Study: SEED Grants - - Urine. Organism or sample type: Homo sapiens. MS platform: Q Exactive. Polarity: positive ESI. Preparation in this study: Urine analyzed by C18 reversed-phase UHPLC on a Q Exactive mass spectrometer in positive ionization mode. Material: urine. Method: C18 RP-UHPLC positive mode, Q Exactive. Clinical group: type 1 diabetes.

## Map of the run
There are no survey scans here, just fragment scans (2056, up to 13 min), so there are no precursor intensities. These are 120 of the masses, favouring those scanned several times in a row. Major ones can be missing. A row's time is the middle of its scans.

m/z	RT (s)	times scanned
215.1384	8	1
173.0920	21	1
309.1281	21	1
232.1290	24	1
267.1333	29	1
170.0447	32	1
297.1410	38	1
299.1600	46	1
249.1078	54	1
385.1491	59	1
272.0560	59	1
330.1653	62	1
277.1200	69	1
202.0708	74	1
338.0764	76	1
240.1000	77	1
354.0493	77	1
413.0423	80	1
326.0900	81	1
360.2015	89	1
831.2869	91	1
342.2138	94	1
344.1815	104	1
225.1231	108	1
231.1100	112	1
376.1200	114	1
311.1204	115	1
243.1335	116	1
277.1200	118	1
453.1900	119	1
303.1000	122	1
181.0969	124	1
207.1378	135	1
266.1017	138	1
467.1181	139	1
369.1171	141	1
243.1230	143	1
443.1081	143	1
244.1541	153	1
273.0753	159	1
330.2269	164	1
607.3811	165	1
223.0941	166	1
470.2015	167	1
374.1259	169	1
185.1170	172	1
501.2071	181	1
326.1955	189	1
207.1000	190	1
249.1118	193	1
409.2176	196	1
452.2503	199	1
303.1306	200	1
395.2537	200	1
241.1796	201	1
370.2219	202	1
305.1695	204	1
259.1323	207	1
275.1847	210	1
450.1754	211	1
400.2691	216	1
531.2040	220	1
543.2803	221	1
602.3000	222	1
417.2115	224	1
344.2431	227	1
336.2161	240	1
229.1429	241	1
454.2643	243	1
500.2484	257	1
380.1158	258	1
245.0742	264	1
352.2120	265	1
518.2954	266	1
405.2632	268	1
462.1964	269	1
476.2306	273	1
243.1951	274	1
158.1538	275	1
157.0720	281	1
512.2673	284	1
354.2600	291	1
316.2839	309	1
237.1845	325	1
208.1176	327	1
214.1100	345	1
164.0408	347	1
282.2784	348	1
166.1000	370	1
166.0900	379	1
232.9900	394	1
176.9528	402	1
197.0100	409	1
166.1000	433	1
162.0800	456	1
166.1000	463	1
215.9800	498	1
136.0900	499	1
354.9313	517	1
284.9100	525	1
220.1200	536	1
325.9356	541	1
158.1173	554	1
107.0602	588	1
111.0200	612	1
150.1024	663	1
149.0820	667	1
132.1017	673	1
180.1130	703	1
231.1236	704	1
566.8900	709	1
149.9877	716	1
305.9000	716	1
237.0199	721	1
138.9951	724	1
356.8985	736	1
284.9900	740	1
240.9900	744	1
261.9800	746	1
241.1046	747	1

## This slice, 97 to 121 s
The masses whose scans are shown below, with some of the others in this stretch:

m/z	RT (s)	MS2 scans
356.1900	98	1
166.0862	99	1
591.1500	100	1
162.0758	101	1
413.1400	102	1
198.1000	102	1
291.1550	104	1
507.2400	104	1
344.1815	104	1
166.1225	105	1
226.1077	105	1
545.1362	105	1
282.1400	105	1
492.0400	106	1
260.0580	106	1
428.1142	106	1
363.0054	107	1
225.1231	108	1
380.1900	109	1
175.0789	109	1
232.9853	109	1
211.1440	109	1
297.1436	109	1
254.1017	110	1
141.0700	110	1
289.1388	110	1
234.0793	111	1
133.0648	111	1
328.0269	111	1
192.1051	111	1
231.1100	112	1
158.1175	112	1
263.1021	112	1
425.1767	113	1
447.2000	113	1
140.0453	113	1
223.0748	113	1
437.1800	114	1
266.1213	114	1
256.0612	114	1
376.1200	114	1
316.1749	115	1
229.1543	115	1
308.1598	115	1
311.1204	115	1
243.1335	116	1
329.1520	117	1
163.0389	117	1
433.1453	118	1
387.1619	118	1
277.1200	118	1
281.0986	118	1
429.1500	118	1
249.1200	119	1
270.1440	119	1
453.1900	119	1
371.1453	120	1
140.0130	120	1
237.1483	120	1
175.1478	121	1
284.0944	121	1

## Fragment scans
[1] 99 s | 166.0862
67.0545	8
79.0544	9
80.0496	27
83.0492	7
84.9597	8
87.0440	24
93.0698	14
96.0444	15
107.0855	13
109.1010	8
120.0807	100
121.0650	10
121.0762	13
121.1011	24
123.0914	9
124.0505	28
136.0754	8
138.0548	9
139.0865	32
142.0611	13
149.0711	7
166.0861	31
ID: Composition C9H12NO2+; not identified further. (p = 1.00).
Assigned peaks:
- 67.0545 C5H7+ (loss of C4H5NO2)
- 79.0544 C6H7+ (loss of C3H5NO2)
- 80.0496 C5H6N+ (loss of C4H6O2)
- 83.0492 C5H7O+ (loss of C4H5NO)
- 87.0440 C4H7O2+ (loss of C5H5N)
- 93.0698 C7H9+ (loss of C2H3NO2)
- 96.0444 C5H6NO+ (loss of C4H6O)
- 107.0855 C8H11+ (loss of CHNO2)
- 120.0807 C8H10N+ (loss of CH2O2)
- 121.0650 C8H9O+ (loss of CH3NO)
- 136.0754 C8H10NO+ (loss of CH2O)
- 138.0548 C7H8NO2+ (loss of C2H4)
- 166.0861 C9H12NO2+ precursor

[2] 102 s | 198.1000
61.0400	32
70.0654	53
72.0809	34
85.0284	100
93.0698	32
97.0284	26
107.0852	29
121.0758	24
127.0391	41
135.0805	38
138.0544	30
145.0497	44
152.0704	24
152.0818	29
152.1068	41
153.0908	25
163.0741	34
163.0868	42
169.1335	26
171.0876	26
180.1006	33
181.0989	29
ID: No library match. Formula: undetermined. Small ions: 171.0876 C6H11N4O2+, 152.1068 C9H14NO+, 152.0818 C7H10N3O+, 152.0704 C8H10NO2+, 135.0805 C9H11O+, 127.0391 C6H7O3+, 121.0758 C7H9N2+, 107.0852 C8H11+, 93.0698 C7H9+, 72.0809 C4H10N+, 70.0654 C4H8N+. Often a marker: 70.0654 (proline immonium); isomers are possible.

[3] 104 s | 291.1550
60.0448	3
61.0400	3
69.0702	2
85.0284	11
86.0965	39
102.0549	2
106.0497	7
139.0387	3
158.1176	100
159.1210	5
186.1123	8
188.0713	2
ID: Ion C12H23N2O6+, likely [M+H]+ of C12H22N2O6; structure open. (p = 0.99).
Assigned peaks:
- 85.0284 C4H5O2+
- 86.0965 C5H12N+
- 106.0497 C3H8NO3+ (loss of C9H15NO3)
- 158.1176 C8H16NO2+ (loss of C4H7NO4)
- 186.1123 C9H16NO3+ (loss of C3H7NO3)

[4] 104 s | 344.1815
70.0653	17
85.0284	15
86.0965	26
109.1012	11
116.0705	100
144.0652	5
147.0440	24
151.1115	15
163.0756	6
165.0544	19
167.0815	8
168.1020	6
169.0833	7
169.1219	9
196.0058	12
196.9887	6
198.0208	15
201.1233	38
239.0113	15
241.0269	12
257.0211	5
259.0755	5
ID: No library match. Ranked ion formulas (unconfirmed): C15H26N3O6+ 0.34. Small ions: 167.0815 C8H11N2O2+, 151.1115 C10H15O+, 144.0652 C6H10NO3+, 116.0705 C5H10NO2+, 109.1012 C8H13+, 86.0965 C5H12N+, 85.0284 C4H5O2+, 70.0653 C4H8N+. Often a marker: 86.0965 (leucine or isoleucine immonium), 70.0653 (proline immonium); isomers are possible.

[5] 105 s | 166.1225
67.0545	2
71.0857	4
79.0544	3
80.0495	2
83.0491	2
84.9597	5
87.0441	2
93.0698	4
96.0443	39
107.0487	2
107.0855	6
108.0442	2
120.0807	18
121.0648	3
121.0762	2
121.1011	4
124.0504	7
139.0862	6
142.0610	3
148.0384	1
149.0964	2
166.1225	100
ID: Composition C10H16NO+; not identified further. (p = 0.93).
Assigned peaks:
- 67.0545 C5H7+ (loss of C5H9NO)
- 71.0857 C5H11+ (loss of C5H5NO)
- 79.0544 C6H7+ (loss of C4H9NO)
- 80.0495 C5H6N+ (loss of C5H10O)
- 93.0698 C7H9+ (loss of C3H7NO)
- 96.0443 C5H6NO+ (loss of C5H10)
- 107.0487 C7H7O+ (loss of C3H9N)
- 107.0855 C8H11+ (loss of C2H5NO)
- 108.0442 C6H6NO+ (loss of C4H10)
- 120.0807 C8H10N+ (loss of C2H6O)
- 121.0648 C8H9O+ (loss of C2H7N)
- 121.1011 C9H13+ (loss of CH3NO)
- 149.0964 C10H13O+ (loss of NH3)
- 166.1225 C10H16NO+ precursor

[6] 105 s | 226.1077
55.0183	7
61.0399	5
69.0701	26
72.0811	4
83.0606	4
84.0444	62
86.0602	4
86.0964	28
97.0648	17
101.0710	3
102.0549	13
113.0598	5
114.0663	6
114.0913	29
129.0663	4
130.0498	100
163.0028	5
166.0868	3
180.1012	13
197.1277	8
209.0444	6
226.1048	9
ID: Composition C11H16NO4+; not identified further. (p = 0.99). Class: Carboxylic acids and derivatives.
Assigned peaks:
- 55.0183 C3H3O+ (loss of C8H13NO3)
- 69.0701 C5H9+ (loss of C6H7NO4)
- 84.0444 C4H6NO+ (loss of C7H10O3)
- 86.0964 C5H12N+ (loss of C6H4O4)
- 97.0648 C6H9O+ (loss of C5H7NO3)
- 102.0549 C4H8NO2+ (loss of C7H8O2)
- 113.0598 C6H9O2+ (loss of C5H7NO2)
- 114.0913 C6H12NO+ (loss of C5H4O3)
- 130.0498 C5H8NO3+ (loss of C6H8O)
- 180.1012 C10H14NO2+ (loss of CH2O2)
- 226.1048 C11H16NO4+ precursor

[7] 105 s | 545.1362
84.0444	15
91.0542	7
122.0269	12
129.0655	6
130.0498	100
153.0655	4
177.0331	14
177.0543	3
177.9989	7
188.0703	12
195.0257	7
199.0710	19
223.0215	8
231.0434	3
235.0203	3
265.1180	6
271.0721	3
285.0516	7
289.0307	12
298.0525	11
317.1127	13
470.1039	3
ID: Ion C21H29N4O9S2+, likely [M+H]+ of C21H28N4O9S2; structure open. (p = 0.98).
Ranked candidates for C21H28N4O9S2 [M+H]+:
- 0.20 NC(CSSCC(NC(=O)CCC(NC(=O)Cc1ccccc1)C(=O)O)C(=O)NCC(=O)O)C(=O)O (in silico)
- 0.80 something else
Assigned peaks:
- 84.0444 C4H6NO+
- 91.0542 C7H7+
- 122.0269 C3H8NO2S+
- 129.0655 C5H9N2O2+
- 130.0498 C5H8NO3+
- 188.0703 C11H10NO2+
- 199.0710 C8H11N2O4+
- 265.1180 C13H17N2O4+

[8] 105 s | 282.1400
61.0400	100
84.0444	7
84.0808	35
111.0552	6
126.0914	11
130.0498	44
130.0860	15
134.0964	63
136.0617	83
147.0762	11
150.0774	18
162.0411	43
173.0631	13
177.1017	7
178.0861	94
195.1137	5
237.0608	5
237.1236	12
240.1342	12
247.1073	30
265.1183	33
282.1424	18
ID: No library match. Formula: undetermined. Small ions: 150.0774 C6H8N5+, 147.0762 C5H11N2O3+, 136.0617 C5H6N5+, 111.0552 C5H7N2O+. Often a marker: 136.0617 (protonated adenine); isomers are possible.

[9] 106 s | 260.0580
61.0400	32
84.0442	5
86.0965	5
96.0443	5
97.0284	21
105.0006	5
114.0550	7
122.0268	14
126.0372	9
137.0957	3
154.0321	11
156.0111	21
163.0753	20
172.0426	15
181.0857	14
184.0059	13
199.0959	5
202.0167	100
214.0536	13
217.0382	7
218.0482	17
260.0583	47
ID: Ion C10H14NO5S+, likely [M+H]+ of C10H13NO5S; structure open. (p = 0.82). Class: Carboxylic acids and derivatives.
Assigned peaks:
- 84.0442 C4H6NO+ (loss of C6H8O4S)
- 96.0443 C5H6NO+ (loss of C5H8O4S)
- 97.0284 C5H5O2+ (loss of C5H9NO3S)
- 105.0006 C3H5O2S+ (loss of C7H9NO3)
- 114.0550 C5H8NO2+ (loss of C5H6O3S)
- 122.0268 C3H8NO2S+ (loss of C7H6O3)
- 126.0372 C6H8NS+ (loss of C4H6O5)
- 154.0321 C7H8NOS+ (loss of C3H6O4)
- 156.0111 C6H6NO2S+ (loss of C4H8O3)
- 163.0753 C10H11O2+ (loss of H3NO3S)
- 172.0426 C7H10NO2S+ (loss of C3H4O3)
- 181.0857 C10H13O3+ (loss of HNO2S)
- 184.0059 C7H6NO3S+ (loss of C3H8O2)
- 202.0167 C7H8NO4S+ (loss of C3H6O)
- 214.0536 C9H12NO3S+ (loss of CH2O2)
- 218.0482 C8H12NO4S+ (loss of C2H2O)
- 260.0583 C10H14NO5S+ precursor

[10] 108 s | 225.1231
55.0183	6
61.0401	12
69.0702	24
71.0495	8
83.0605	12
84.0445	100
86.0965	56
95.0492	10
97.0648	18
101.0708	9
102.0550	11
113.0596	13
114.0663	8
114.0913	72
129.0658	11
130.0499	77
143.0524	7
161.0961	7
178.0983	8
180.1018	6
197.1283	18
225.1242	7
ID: Composition C11H17N2O3+; not identified further. (p = 1.00). Class: Carboxylic acids and derivatives.
Assigned peaks:
- 55.0183 C3H3O+ (loss of C8H14N2O2)
- 69.0702 C5H9+ (loss of C6H8N2O3)
- 71.0495 C4H7O+ (loss of C7H10N2O2)
- 83.0605 C4H7N2+ (loss of C7H10O3)
- 84.0445 C4H6NO+ (loss of C7H11NO2)
- 86.0965 C5H12N+ (loss of C6H5NO3)
- 95.0492 C6H7O+ (loss of C5H10N2O2)
- 97.0648 C6H9O+ (loss of C5H8N2O2)
- 101.0708 C4H9N2O+ (loss of C7H8O2)
- 102.0550 C4H8NO2+ (loss of C7H9NO)
- 113.0596 C6H9O2+ (loss of C5H8N2O)
- 114.0913 C6H12NO+ (loss of C5H5NO2)
- 129.0658 C5H9N2O2+ (loss of C6H8O)
- 130.0499 C5H8NO3+ (loss of C6H9N)
- 180.1018 C10H14NO2+ (loss of CH3NO)
- 197.1283 C10H17N2O2+ (loss of CO)
- 225.1242 C11H17N2O3+ precursor

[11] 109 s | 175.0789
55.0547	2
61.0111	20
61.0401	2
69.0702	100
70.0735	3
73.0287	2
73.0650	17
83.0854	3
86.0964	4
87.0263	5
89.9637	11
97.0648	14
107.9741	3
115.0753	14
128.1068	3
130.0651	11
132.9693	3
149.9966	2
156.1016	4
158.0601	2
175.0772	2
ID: Composition C8H15O2S+; not identified further. (p = 0.94).
Assigned peaks:
- 61.0111 C2H5S+ (loss of C6H10O2)
- 69.0702 C5H9+ (loss of C3H6O2S)
- 73.0650 C4H9O+ (loss of C4H6OS)
- 87.0263 C4H7S+ (loss of C4H8O2)
- 97.0648 C6H9O+ (loss of C2H6OS)
- 115.0753 C6H11O2+ (loss of C2H4S)
- 175.0772 C8H15O2S+ precursor

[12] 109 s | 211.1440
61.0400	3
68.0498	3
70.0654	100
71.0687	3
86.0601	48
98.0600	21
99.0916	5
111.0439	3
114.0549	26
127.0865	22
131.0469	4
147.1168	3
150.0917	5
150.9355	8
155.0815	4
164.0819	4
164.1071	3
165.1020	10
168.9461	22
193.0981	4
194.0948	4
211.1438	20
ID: Ion C11H19N2O2+, likely [M+H]+ of C11H18N2O2; structure open. (p = 0.85).
Ranked candidates for C11H18N2O2 [M+H]+:
- 0.46 Cyclo(proline-leucine), CC(C)CC1NC(=O)C2CCCN2C1=O
- 0.54 something else
Assigned peaks:
- 70.0654 C4H8N+ (loss of C7H11NO2)
- 86.0601 C4H8NO+ (loss of C7H11NO)
- 98.0600 C5H8NO+ (loss of C6H11NO)
- 99.0916 C5H11N2+ (loss of C6H8O2)
- 114.0549 C5H8NO2+ (loss of C6H11N)
- 127.0865 C6H11N2O+ (loss of C5H8O)
- 150.0917 C9H12NO+ (loss of C2H7NO)
- 165.1020 C9H13N2O+ (loss of C2H6O)
- 211.1438 C11H19N2O2+ precursor

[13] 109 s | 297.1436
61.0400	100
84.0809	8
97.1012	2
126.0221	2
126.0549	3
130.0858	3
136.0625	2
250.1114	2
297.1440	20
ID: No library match. Ranked ion formulas (unconfirmed): C14H21N2O5+ 0.69. The first would be C14H20N2O5 as [M+H]+. Small ions: 84.0809 C5H10N+.

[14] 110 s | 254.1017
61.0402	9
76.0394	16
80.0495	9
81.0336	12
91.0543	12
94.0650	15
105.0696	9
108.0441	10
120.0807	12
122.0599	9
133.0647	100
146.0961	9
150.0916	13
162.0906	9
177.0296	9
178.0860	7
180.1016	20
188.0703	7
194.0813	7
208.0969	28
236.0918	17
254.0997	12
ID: Ion C12H16NO5+, likely [M+H]+ of C12H15NO5; structure open. (p = 0.92).
Assigned peaks:
- 76.0394 C2H6NO2+ (loss of C10H10O3)
- 80.0495 C5H6N+ (loss of C7H10O5)
- 81.0336 C5H5O+ (loss of C7H11NO4)
- 91.0543 C7H7+ (loss of C5H9NO5)
- 94.0650 C6H8N+ (loss of C6H8O5)
- 105.0696 C8H9+ (loss of C4H7NO5)
- 108.0441 C6H6NO+ (loss of C6H10O4)
- 120.0807 C8H10N+ (loss of C4H6O5)
- 122.0599 C7H8NO+ (loss of C5H8O4)
- 133.0647 C9H9O+ (loss of C3H7NO4)
- 146.0961 C10H12N+ (loss of C2H4O5)
- 150.0916 C9H12NO+ (loss of C3H4O4)
- 162.0906 C10H12NO+ (loss of C2H4O4)
- 178.0860 C10H12NO2+ (loss of C2H4O3)
- 180.1016 C10H14NO2+ (loss of C2H2O3)
- 188.0703 C11H10NO2+
- 194.0813 C10H12NO3+ (loss of C2H4O2)
- 208.0969 C11H14NO3+ (loss of CH2O2)
- 236.0918 C12H14NO4+ (loss of H2O)
- 254.0997 C12H16NO5+ precursor

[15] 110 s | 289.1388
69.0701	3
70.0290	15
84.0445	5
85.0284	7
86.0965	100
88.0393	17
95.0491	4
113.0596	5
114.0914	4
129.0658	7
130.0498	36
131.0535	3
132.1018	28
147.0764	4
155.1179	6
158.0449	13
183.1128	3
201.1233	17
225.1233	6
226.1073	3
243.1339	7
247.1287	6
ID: Ion C12H21N2O6+, likely [M+H]+ of C12H20N2O6; structure open. (p = 0.99).
Assigned peaks:
- 70.0290 C3H4NO+
- 84.0445 C4H6NO+
- 85.0284 C4H5O2+
- 86.0965 C5H12N+
- 88.0393 C3H6NO2+
- 95.0491 C6H7O+ (loss of C6H14N2O5)
- 113.0596 C6H9O2+ (loss of C6H12N2O4)
- 129.0658 C5H9N2O2+ (loss of C7H12O4)
- 130.0498 C5H8NO3+ (loss of C7H13NO3)
- 132.1018 C6H14NO2+ (loss of C6H7NO4)
- 147.0764 C5H11N2O3+ (loss of C7H10O3)
- 155.1179 C8H15N2O+ (loss of C4H6O5)
- 158.0449 C6H8NO4+ (loss of C6H13NO2)
- 201.1233 C9H17N2O3+ (loss of C3H4O3)
- 225.1233 C11H17N2O3+ (loss of CH2O2 + H2O)
- 243.1339 C11H19N2O4+ (loss of CH2O2)
- 247.1287 C10H19N2O5+ (loss of C2H2O)

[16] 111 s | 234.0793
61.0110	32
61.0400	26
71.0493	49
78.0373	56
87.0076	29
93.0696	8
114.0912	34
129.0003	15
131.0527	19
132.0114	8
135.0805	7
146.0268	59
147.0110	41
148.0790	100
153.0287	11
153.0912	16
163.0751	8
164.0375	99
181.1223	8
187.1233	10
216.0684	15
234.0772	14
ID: Ion C9H16NO4S+, likely [M+H]+ of C9H15NO4S; structure open. (p = 0.95).
Ranked candidates for C9H15NO4S [M+H]+:
- 0.26 CC(C)C(=O)NCCSC(=O)CC(=O)O
- 0.03 CCCC(=O)NCCSC(=O)CC(=O)O (in silico)
- 0.71 something else
Assigned peaks:
- 61.0110 C2H5S+ (loss of C7H11NO4)
- 71.0493 C4H7O+ (loss of C5H9NO3S)
- 78.0373 C2H8NS+ (loss of C7H8O4)
- 87.0076 C3H3O3+ (loss of C6H13NOS)
- 93.0696 C7H9+ (loss of C2H7NO4S)
- 114.0912 C6H12NO+ (loss of C3H4O3S)
- 129.0003 C5H5O2S+ (loss of C4H11NO2)
- 131.0527 C6H11OS+ (loss of C3H5NO3)
- 132.0114 C4H6NO2S+ (loss of C5H10O2)
- 135.0805 C9H11O+
- 146.0268 C5H8NO2S+ (loss of C4H8O2)
- 147.0110 C5H7O3S+ (loss of C4H9NO)
- 148.0790 C6H14NOS+ (loss of C3H2O3)
- 153.0912 C9H13O2+ (loss of H3NO2S)
- 164.0375 C5H10NO3S+ (loss of C4H6O)
- 216.0684 C9H14NO3S+ (loss of H2O)
- 234.0772 C9H16NO4S+ precursor

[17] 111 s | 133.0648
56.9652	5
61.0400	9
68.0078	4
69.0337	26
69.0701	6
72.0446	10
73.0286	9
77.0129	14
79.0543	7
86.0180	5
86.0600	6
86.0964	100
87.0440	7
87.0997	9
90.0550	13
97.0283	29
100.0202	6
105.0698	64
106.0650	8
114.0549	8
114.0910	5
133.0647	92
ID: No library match. Formula: undetermined. Neutral losses: CO to 105.0698. Small ions: 105.0698 C8H9+, 86.0964 C5H12N+, 79.0543 C6H7+, 69.0701 C5H9+. Often a marker: 86.0964 (leucine or isoleucine immonium); isomers are possible.

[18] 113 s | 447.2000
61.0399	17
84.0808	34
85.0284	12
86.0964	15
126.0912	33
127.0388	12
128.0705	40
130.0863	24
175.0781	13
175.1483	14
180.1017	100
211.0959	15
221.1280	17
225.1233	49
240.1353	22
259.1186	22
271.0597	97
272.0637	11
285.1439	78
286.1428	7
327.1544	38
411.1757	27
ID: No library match. Formula: undetermined. Small ions: 130.0863 C6H12NO2+, 128.0705 C6H10NO2+, 127.0388 C6H7O3+, 126.0912 C7H12NO+, 86.0964 C5H12N+, 85.0284 C4H5O2+, 84.0808 C5H10N+. Often a marker: 86.0964 (leucine or isoleucine immonium), 84.0808 (lysine or pipecolate immonium); isomers are possible.

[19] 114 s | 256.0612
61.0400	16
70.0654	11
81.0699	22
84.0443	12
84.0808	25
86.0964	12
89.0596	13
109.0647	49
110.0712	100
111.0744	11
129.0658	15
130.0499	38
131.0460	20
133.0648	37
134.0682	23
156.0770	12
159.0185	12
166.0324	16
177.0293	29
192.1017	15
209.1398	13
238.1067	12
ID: Appears at about the same time as scan 16, and the two masses fit one molecule, C9H15NO4S, as [M+H]+ there and [M+Na]+ here. The ion is then C9H15NNaO4S+.

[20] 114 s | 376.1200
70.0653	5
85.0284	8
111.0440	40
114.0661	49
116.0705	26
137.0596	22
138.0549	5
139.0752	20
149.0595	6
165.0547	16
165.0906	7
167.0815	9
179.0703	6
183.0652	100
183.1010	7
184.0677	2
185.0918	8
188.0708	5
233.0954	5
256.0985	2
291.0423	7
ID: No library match. Formula: undetermined. Small ions: 167.0815 C8H11N2O2+, 116.0705 C5H10NO2+, 114.0661 C4H8N3O+, 111.0440 C6H7O2+, 85.0284 C4H5O2+.

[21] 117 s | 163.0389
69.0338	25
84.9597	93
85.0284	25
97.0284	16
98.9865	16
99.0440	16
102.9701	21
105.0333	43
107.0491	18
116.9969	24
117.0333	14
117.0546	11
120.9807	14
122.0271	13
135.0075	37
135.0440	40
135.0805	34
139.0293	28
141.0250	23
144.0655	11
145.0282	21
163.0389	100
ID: Best ion formula, uncertain: C9H7O3+.

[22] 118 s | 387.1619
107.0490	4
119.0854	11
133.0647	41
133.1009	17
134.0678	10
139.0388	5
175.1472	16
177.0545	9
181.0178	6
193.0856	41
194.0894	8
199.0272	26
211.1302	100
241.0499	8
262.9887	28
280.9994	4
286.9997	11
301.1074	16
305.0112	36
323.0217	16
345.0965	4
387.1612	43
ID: Best ion formula, uncertain: C16H28NaO9+. This ion alone may not settle the call. (p = 0.83).
Assigned peaks:
- 107.0490 C7H7O+
- 119.0854 C9H11+
- 133.0647 C9H9O+
- 133.1009 C10H13+
- 139.0388 C7H7O3+
- 175.1472 C13H19+
- 177.0545 C10H9O3+
- 193.0856 C11H13O3+
- 211.1302 C10H20NaO3+ (loss of C6H8O6)
- 387.1612 C16H28NaO9+ precursor

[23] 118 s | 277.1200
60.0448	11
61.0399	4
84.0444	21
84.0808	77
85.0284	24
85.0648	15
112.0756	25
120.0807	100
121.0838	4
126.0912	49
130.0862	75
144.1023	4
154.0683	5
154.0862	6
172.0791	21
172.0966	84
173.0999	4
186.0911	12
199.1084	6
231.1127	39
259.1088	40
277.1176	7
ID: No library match. Formula: undetermined. Neutral losses: H2O to 259.1088. Small ions: 172.0966 C8H14NO3+, 154.0862 C8H12NO2+, 130.0862 C6H12NO2+, 126.0912 C7H12NO+, 120.0807 C8H10N+, 112.0756 C6H10NO+, 85.0648 C5H9O+, 85.0284 C4H5O2+, 84.0808 C5H10N+, 84.0444 C4H6NO+, 60.0448 C2H6NO+. Often a marker: 120.0807 (phenylalanine immonium), 84.0808 (lysine or pipecolate immonium), 84.0444 (glutamate or glutamine fragment); isomers are possible.

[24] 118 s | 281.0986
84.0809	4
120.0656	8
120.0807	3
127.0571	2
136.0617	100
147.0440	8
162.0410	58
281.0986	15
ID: [M+H]+ of C10H12N6O4; best candidate, uncertain: 3-hydroxy-2-(7H-purin-6-ylcarbamoylamino)butanoic acid, CC(O)C(NC(=O)Nc1ncnc2nc[nH]c12)C(=O)O. (p = 0.66).
Ranked candidates for C10H12N6O4 [M+H]+:
- 0.66 3-hydroxy-2-(7H-purin-6-ylcarbamoylamino)butanoic acid, CC(O)C(NC(=O)Nc1ncnc2nc[nH]c12)C(=O)O
- 0.34 something else
Assigned peaks:
- 84.0809 C5H10N+ (loss of C5H3N5O4)
- 120.0656 C4H10NO3+ (loss of C6H3N5O)
- 136.0617 C5H6N5+ (loss of C5H7NO4)
- 162.0410 C6H4N5O+ (loss of C4H9NO3)
- 281.0986 C10H13N6O4+ precursor

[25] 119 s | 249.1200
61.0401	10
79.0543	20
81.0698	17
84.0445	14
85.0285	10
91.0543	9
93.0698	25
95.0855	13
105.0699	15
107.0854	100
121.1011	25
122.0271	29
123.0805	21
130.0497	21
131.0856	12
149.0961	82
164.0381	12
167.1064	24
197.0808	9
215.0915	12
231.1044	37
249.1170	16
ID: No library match. Formula: undetermined. Small ions: 149.0961 C10H13O+, 130.0497 C5H8NO3+, 123.0805 C8H11O+, 121.1011 C9H13+, 107.0854 C8H11+, 105.0699 C8H9+, 95.0855 C7H11+, 93.0698 C7H9+, 91.0543 C7H7+, 85.0285 C4H5O2+, 84.0445 C4H6NO+, 81.0698 C6H9+, 79.0543 C6H7+.

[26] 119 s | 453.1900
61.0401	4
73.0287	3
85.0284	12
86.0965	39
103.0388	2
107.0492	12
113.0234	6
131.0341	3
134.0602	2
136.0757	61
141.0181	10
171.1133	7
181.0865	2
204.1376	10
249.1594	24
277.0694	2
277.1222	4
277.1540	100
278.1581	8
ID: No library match. Ranked ion formulas (unconfirmed): C18H33N2O9S+ 0.47. Small ions: 136.0757 C8H10NO+, 113.0234 C5H5O3+, 107.0492 C7H7O+, 86.0965 C5H12N+, 85.0284 C4H5O2+. Often a marker: 136.0757 (tyrosine immonium), 86.0965 (leucine or isoleucine immonium); isomers are possible.

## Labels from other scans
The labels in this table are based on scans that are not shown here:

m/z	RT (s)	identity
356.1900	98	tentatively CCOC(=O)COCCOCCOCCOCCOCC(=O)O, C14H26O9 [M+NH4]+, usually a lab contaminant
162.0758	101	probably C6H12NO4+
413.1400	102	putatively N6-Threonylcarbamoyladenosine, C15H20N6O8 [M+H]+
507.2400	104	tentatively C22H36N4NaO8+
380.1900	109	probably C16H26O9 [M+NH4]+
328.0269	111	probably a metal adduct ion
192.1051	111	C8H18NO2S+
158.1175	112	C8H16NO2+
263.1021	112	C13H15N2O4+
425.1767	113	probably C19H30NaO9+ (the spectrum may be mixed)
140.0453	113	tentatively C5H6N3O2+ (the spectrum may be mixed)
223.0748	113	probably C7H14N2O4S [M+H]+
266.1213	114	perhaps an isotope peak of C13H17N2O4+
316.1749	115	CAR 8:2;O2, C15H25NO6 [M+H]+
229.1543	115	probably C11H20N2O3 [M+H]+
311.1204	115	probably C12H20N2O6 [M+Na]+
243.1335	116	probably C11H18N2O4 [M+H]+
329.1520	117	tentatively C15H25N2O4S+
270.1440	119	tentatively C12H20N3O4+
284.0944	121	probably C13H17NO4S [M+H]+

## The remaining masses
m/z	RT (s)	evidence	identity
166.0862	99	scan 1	C9H12NO2+
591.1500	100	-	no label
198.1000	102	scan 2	no label
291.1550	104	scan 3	probably C12H22N2O6 [M+H]+
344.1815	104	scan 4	no label
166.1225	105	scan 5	C10H16NO+
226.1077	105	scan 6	C11H16NO4+
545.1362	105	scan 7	probably C21H28N4O9S2 [M+H]+
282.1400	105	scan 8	no label
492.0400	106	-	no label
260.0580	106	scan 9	probably C10H13NO5S [M+H]+
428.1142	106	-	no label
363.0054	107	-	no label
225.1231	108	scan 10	C11H17N2O3+
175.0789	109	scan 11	C8H15O2S+
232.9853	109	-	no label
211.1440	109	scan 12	probably C11H18N2O2 [M+H]+
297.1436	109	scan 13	no label
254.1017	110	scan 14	probably C12H15NO5 [M+H]+
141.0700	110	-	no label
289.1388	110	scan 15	probably C12H20N2O6 [M+H]+
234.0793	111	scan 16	probably C9H15NO4S [M+H]+
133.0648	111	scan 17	no label
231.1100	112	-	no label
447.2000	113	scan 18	no label
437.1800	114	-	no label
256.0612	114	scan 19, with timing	probably [M+Na]+ of the molecule that gives 234.0793 (C9H15NO4S)
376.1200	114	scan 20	no label
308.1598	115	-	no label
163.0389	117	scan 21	tentatively C9H7O3+
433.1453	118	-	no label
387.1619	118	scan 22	tentatively C16H28NaO9+
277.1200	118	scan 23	no label
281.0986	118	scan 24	tentatively 3-hydroxy-2-(7H-purin-6-ylcarbamoylamino)butanoic acid, C10H12N6O4 [M+H]+
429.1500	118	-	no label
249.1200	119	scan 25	no label
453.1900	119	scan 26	no label
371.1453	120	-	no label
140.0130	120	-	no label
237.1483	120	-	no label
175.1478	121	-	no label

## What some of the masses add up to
- At 111 s, 2 masses probably come from one molecule, C9H15NO4S: 234.0793 [M+H]+ and 256.0612 [M+Na]+.